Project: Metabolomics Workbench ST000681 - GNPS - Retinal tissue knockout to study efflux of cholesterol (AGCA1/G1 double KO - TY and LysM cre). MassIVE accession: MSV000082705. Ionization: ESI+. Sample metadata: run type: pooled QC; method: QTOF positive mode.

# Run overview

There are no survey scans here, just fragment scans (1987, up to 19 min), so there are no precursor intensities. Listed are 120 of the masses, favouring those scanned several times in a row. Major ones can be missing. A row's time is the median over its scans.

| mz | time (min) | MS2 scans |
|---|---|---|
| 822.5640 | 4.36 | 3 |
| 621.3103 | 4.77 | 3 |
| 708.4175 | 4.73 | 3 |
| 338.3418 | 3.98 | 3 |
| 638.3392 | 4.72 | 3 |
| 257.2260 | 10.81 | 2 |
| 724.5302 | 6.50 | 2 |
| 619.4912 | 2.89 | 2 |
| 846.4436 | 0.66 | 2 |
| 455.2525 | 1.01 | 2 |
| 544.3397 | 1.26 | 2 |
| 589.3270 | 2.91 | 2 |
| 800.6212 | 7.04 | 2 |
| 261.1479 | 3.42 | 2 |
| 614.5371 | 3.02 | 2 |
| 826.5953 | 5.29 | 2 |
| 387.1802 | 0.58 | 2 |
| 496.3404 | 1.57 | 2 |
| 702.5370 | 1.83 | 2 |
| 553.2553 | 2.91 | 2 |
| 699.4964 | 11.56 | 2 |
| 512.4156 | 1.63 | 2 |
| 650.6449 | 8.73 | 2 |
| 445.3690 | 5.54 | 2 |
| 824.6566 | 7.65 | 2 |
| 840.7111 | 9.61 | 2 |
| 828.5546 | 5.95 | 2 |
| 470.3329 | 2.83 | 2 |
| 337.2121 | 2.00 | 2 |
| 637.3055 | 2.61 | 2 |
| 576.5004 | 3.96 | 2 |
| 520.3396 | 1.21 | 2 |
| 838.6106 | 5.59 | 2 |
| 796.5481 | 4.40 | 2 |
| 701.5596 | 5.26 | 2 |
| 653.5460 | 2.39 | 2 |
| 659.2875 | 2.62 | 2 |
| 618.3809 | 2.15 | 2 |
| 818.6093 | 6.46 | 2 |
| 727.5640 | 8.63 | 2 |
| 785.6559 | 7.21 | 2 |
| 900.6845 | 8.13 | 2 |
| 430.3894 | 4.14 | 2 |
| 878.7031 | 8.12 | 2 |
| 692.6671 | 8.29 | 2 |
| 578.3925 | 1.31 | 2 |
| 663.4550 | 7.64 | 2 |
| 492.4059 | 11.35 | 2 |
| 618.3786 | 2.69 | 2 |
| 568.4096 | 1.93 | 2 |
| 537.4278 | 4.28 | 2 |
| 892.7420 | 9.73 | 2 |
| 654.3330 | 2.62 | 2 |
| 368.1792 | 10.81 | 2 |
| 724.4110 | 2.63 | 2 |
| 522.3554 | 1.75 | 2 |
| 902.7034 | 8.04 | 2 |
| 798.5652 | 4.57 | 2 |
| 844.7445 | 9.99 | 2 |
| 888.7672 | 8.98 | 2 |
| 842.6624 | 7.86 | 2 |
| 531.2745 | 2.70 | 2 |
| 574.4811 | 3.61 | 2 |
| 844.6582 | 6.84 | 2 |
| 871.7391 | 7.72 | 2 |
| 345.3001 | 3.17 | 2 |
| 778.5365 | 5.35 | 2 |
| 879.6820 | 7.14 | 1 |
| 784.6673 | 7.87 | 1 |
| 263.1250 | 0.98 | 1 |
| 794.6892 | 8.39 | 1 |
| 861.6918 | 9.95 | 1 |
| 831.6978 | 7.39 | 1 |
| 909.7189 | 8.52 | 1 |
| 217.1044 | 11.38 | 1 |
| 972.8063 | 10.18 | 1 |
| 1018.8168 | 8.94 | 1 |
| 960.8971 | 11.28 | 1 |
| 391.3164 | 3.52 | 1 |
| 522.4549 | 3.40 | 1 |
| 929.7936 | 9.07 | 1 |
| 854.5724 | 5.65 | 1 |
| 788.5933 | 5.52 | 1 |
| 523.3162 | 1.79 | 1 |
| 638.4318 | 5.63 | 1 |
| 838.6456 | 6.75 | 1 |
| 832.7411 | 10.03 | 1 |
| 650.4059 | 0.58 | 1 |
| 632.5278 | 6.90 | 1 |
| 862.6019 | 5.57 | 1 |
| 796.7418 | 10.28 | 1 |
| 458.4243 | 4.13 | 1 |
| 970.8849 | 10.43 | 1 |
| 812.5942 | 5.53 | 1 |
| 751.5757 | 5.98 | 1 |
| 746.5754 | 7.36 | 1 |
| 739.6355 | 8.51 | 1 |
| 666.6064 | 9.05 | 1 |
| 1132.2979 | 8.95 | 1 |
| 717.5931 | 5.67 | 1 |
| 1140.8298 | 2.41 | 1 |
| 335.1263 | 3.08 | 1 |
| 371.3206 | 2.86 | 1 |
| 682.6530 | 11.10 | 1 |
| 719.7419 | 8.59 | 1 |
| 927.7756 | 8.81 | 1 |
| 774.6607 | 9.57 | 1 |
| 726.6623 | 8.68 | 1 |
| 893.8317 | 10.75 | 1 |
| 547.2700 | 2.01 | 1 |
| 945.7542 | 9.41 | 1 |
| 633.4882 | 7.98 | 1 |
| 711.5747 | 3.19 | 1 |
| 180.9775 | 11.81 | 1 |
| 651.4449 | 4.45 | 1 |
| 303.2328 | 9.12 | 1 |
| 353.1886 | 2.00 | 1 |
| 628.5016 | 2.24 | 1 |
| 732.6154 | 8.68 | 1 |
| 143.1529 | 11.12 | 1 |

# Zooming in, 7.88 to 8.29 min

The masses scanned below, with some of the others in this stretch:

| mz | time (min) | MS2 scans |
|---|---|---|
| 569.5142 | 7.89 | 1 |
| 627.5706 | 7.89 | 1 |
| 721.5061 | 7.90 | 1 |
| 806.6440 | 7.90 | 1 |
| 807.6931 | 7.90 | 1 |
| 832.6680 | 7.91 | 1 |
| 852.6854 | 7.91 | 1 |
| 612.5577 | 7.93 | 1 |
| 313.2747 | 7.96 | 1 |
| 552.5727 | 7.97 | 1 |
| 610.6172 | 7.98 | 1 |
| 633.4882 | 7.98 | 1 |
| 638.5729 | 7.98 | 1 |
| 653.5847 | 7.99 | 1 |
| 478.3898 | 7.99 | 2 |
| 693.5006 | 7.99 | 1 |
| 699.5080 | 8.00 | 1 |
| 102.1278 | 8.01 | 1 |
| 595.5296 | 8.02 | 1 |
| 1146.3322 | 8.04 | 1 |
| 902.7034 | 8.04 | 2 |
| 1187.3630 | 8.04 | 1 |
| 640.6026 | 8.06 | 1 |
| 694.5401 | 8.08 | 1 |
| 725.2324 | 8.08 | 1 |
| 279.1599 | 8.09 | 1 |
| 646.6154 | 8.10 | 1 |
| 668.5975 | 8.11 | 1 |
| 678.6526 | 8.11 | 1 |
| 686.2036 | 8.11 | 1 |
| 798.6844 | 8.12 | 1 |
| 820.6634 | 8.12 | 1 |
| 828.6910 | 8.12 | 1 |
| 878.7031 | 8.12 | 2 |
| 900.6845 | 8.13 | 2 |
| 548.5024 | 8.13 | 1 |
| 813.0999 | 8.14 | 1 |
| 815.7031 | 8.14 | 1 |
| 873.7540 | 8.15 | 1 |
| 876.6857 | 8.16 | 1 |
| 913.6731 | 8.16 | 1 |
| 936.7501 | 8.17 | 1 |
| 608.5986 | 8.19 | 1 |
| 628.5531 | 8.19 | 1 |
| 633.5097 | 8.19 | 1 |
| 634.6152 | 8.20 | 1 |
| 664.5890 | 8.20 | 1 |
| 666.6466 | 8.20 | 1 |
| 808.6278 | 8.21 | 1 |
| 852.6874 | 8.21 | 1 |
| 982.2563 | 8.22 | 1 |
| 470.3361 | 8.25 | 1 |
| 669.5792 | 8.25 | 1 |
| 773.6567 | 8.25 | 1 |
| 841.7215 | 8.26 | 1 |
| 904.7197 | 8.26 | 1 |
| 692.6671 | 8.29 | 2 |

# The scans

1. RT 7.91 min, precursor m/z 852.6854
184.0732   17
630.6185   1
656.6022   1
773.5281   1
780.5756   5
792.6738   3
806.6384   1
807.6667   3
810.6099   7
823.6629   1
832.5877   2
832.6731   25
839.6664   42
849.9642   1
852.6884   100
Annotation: Ion formula probably C50H95NO7P+. This scan alone may not settle the call.

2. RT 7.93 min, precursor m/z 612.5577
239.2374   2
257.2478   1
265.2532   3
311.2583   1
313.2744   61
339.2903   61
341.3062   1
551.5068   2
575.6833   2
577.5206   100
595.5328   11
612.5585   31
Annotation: Level 3: DG 16:0_18:1 | C37H70O5 | [M+NH4]+.

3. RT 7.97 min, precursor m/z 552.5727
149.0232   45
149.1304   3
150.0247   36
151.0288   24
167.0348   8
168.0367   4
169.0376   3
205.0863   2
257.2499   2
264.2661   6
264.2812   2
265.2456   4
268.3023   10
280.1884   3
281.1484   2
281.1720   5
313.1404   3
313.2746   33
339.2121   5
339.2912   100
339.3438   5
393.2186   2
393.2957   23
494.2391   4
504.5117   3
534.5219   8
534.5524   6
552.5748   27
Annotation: Ion formula probably C36H74NO2+. Some main peaks are unassigned, so the spectrum may be mixed.

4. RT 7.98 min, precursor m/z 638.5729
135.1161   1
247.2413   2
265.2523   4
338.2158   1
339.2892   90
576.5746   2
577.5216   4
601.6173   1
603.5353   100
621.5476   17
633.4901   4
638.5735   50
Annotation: diacylglycerol; DG 18:1_18:1; C39H72O5; [M+NH4]+.

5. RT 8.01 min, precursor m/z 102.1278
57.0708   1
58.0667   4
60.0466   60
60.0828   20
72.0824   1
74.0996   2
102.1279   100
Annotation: Ion formula probably C6H16N+.

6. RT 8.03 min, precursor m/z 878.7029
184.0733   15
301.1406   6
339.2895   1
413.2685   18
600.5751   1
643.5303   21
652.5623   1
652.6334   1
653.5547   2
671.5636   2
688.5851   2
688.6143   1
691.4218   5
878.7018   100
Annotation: ether phosphatidylcholine; PC O-44:5; C52H96NO7P; [M+H]+. Only the total of carbons and double bonds is known.

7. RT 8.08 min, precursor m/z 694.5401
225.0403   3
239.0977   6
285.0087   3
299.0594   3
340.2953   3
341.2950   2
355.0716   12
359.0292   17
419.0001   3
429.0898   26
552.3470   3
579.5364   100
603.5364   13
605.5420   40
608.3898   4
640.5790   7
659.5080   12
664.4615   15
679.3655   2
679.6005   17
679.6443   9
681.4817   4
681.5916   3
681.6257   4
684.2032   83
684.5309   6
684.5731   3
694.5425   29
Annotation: Ion formula C37H77NO8P+; adduct and structure open.

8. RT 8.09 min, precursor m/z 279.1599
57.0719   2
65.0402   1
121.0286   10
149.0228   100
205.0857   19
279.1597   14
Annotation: Tentatively Dibutyl phthalate, CCCCOC(=O)c1ccccc1C(=O)OCCCC or a related isomer (C16H22O4, [M+H]+). Class: Benzene and substituted derivatives.

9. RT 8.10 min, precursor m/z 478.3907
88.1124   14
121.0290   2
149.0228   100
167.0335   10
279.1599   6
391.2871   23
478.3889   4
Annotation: Ion formula probably C29H52NO4+.

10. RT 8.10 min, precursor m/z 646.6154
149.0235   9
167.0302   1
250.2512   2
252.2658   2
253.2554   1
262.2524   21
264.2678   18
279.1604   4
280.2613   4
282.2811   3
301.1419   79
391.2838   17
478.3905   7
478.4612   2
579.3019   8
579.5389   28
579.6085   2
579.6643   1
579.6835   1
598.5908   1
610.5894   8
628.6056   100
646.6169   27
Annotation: [M+H]+ of Cer 42:3;O2, C42H79NO3.

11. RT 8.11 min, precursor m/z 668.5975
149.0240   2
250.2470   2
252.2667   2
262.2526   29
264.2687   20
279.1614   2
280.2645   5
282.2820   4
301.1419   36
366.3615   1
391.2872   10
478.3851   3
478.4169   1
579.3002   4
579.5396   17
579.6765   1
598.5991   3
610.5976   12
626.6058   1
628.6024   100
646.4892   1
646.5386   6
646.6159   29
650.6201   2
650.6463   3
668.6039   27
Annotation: Appears at about the same time as scan 10, and together they fit one molecule, C42H79NO3, as [M+H]+ there and [M+Na]+ here. The ion is then C42H79NNaO3+.

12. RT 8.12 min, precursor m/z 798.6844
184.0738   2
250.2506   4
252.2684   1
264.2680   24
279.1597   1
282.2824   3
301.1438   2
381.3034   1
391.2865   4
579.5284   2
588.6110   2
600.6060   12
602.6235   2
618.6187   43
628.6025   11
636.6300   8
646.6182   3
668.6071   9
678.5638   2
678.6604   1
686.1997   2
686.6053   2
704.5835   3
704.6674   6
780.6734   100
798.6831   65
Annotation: Ion formula C47H92NO8+; adduct and structure open. Class: Sphingolipids.

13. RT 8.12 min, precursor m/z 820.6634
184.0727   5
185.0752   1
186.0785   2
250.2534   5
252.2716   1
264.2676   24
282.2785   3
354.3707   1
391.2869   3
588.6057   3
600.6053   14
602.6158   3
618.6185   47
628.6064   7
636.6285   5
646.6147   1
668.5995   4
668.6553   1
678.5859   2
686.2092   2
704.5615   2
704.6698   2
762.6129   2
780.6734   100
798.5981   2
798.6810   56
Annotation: C47H91NNaO8+; most likely C47H91NO8 as [M+Na]+. No structure assigned.

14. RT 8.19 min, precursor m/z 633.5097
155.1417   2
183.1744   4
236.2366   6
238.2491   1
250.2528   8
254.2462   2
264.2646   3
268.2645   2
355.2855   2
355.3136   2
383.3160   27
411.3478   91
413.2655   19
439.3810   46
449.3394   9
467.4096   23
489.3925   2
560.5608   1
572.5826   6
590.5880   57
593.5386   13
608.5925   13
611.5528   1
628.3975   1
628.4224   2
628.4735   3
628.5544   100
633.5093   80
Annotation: Ion formula probably C37H70NaO6+.

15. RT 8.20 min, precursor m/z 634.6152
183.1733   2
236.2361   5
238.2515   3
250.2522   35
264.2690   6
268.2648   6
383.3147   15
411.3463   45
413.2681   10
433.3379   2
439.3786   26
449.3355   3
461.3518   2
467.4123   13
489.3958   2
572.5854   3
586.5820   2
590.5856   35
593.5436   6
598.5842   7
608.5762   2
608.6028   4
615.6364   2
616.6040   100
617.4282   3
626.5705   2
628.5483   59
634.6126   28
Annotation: A weak lead: Cer 41:2;O2, C41H79NO3, [M+H]+.

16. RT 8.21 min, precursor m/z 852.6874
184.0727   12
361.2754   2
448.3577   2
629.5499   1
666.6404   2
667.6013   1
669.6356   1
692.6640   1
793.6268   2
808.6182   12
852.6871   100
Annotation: ether phosphatidylcholine; PC O-42:4; C50H94NO7P; [M+H]+.

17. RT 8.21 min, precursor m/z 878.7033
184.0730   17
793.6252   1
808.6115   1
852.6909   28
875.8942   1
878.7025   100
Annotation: ether phosphatidylcholine; PC O-44:5; C52H96NO7P; [M+H]+. Sum composition; the individual chains are not resolved.

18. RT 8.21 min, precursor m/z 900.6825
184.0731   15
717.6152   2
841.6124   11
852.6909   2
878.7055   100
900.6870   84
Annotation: Elutes with scan 6, and the two masses fit one molecule, C52H96NO7P, as [M+H]+ there and [M+Na]+ here. The ion is then C52H96NNaO7P+.

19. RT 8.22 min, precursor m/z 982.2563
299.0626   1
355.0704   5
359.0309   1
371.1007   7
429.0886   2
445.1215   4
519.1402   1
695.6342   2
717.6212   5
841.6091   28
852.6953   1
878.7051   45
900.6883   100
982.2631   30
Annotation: Likely siloxane background ion. This scan alone may not settle the call.

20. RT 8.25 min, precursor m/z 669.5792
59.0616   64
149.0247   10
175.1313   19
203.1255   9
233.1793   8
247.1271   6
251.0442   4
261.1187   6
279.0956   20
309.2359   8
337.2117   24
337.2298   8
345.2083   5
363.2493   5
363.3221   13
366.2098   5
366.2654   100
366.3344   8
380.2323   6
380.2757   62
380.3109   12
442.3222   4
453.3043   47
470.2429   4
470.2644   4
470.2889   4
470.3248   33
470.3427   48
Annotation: Ion formula C39H77N2O6+; adduct and structure open. Another ion of the same compound would help confirm this.

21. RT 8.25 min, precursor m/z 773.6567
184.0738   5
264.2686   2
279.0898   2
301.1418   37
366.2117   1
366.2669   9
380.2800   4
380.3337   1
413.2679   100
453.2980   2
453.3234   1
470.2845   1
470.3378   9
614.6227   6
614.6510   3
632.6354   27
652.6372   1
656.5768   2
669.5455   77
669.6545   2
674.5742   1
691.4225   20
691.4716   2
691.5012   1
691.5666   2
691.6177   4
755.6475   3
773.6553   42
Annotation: Ion formula probably C44H90N2O6P+.

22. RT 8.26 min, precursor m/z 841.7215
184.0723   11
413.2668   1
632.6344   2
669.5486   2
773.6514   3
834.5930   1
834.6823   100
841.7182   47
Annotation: Ion formula probably C49H98N2O6P+. This scan alone may not settle the call. Some main peaks are unassigned, so the spectrum may be mixed.

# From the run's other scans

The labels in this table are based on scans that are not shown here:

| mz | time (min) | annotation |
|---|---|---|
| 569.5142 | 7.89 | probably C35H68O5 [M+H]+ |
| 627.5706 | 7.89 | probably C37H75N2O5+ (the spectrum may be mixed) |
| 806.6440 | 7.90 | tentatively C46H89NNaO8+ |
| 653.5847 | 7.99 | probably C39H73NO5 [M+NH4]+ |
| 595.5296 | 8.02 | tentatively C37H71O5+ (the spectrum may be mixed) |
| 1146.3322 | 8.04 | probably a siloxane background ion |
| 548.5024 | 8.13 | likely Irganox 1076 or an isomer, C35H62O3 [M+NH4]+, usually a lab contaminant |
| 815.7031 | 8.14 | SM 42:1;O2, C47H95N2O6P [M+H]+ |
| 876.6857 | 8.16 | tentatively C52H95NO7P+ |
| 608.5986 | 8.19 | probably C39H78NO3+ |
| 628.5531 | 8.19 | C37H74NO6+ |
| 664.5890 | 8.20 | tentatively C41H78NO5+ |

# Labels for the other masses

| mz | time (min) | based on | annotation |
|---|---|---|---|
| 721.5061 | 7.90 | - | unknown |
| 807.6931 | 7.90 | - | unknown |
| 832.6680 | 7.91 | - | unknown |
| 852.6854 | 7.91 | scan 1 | tentatively C50H95NO7P+ |
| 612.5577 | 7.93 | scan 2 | DG 16:0_18:1, C37H70O5 [M+NH4]+ |
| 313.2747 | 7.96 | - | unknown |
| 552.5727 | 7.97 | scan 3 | tentatively C36H74NO2+ (the spectrum may be mixed) |
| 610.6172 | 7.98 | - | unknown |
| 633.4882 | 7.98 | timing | probably [M+K]+ of the molecule that gives 612.5577 (DG 16:0_18:1) |
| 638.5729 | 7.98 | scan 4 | DG 18:1_18:1, C39H72O5 [M+NH4]+ |
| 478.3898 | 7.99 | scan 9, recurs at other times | tentatively C29H52NO4+ (perhaps background, or a peak's tail) |
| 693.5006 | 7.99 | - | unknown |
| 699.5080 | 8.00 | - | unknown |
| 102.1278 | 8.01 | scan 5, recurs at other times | tentatively C6H16N+ (perhaps background, or a peak's tail) |
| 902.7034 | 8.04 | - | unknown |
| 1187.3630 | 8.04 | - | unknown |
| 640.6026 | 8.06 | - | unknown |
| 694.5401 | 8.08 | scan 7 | probably C37H77NO8P+ |
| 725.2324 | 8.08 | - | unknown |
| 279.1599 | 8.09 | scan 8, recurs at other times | tentatively Dibutyl phthalate or an isomer, C16H22O4 [M+H]+, usually a lab contaminant (perhaps background, or a peak's tail) |
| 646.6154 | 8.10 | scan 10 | Cer 42:3;O2, C42H79NO3 [M+H]+ |
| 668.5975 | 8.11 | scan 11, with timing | probably [M+Na]+ of the molecule that gives 646.6154 (Cer 42:3;O2) |
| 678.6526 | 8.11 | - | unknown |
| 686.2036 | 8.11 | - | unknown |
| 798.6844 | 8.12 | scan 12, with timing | probably [M+H]+ of the molecule that gives 820.6634 (C47H91NO8) |
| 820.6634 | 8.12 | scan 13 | probably C47H91NO8 [M+Na]+ |
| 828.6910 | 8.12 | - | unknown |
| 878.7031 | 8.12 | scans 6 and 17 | PC O-44:5, C52H96NO7P [M+H]+ |
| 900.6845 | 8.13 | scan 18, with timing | probably [M+Na]+ of the molecule that gives 878.7031 (PC O-44:5) |
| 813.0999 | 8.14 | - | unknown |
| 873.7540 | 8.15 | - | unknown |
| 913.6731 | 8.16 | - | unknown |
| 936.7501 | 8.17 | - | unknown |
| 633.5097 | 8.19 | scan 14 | tentatively C37H70NaO6+ |
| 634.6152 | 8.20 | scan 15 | tentatively Cer 41:2;O2, C41H79NO3 [M+H]+ |
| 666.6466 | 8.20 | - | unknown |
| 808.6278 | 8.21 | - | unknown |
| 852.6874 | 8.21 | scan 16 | PC O-42:4, C50H94NO7P [M+H]+ |
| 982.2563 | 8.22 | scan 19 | probably a siloxane background ion |
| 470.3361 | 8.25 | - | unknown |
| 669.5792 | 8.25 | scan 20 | probably C39H77N2O6+ |
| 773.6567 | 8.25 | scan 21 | tentatively C44H90N2O6P+ |
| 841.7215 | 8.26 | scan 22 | tentatively C49H98N2O6P+ (the spectrum may be mixed) |
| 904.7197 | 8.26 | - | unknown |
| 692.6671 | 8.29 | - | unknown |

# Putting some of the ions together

- At 7.93 min, 2 masses probably come from one molecule, DG 16:0_18:1 (C37H70O5): 612.5577 [M+NH4]+ and 633.4882 [M+K]+.
- At 8.10 min, 2 masses probably come from one molecule, Cer 42:3;O2 (C42H79NO3): 646.6154 [M+H]+ and 668.5975 [M+Na]+.
- At 8.12 min, 2 masses probably come from one molecule, C47H91NO8: 820.6634 [M+Na]+ and 798.6844 [M+H]+.
- At 8.12 min, 2 masses probably come from one molecule, PC O-44:5 (C52H96NO7P): 878.7031 [M+H]+ and 900.6845 [M+Na]+.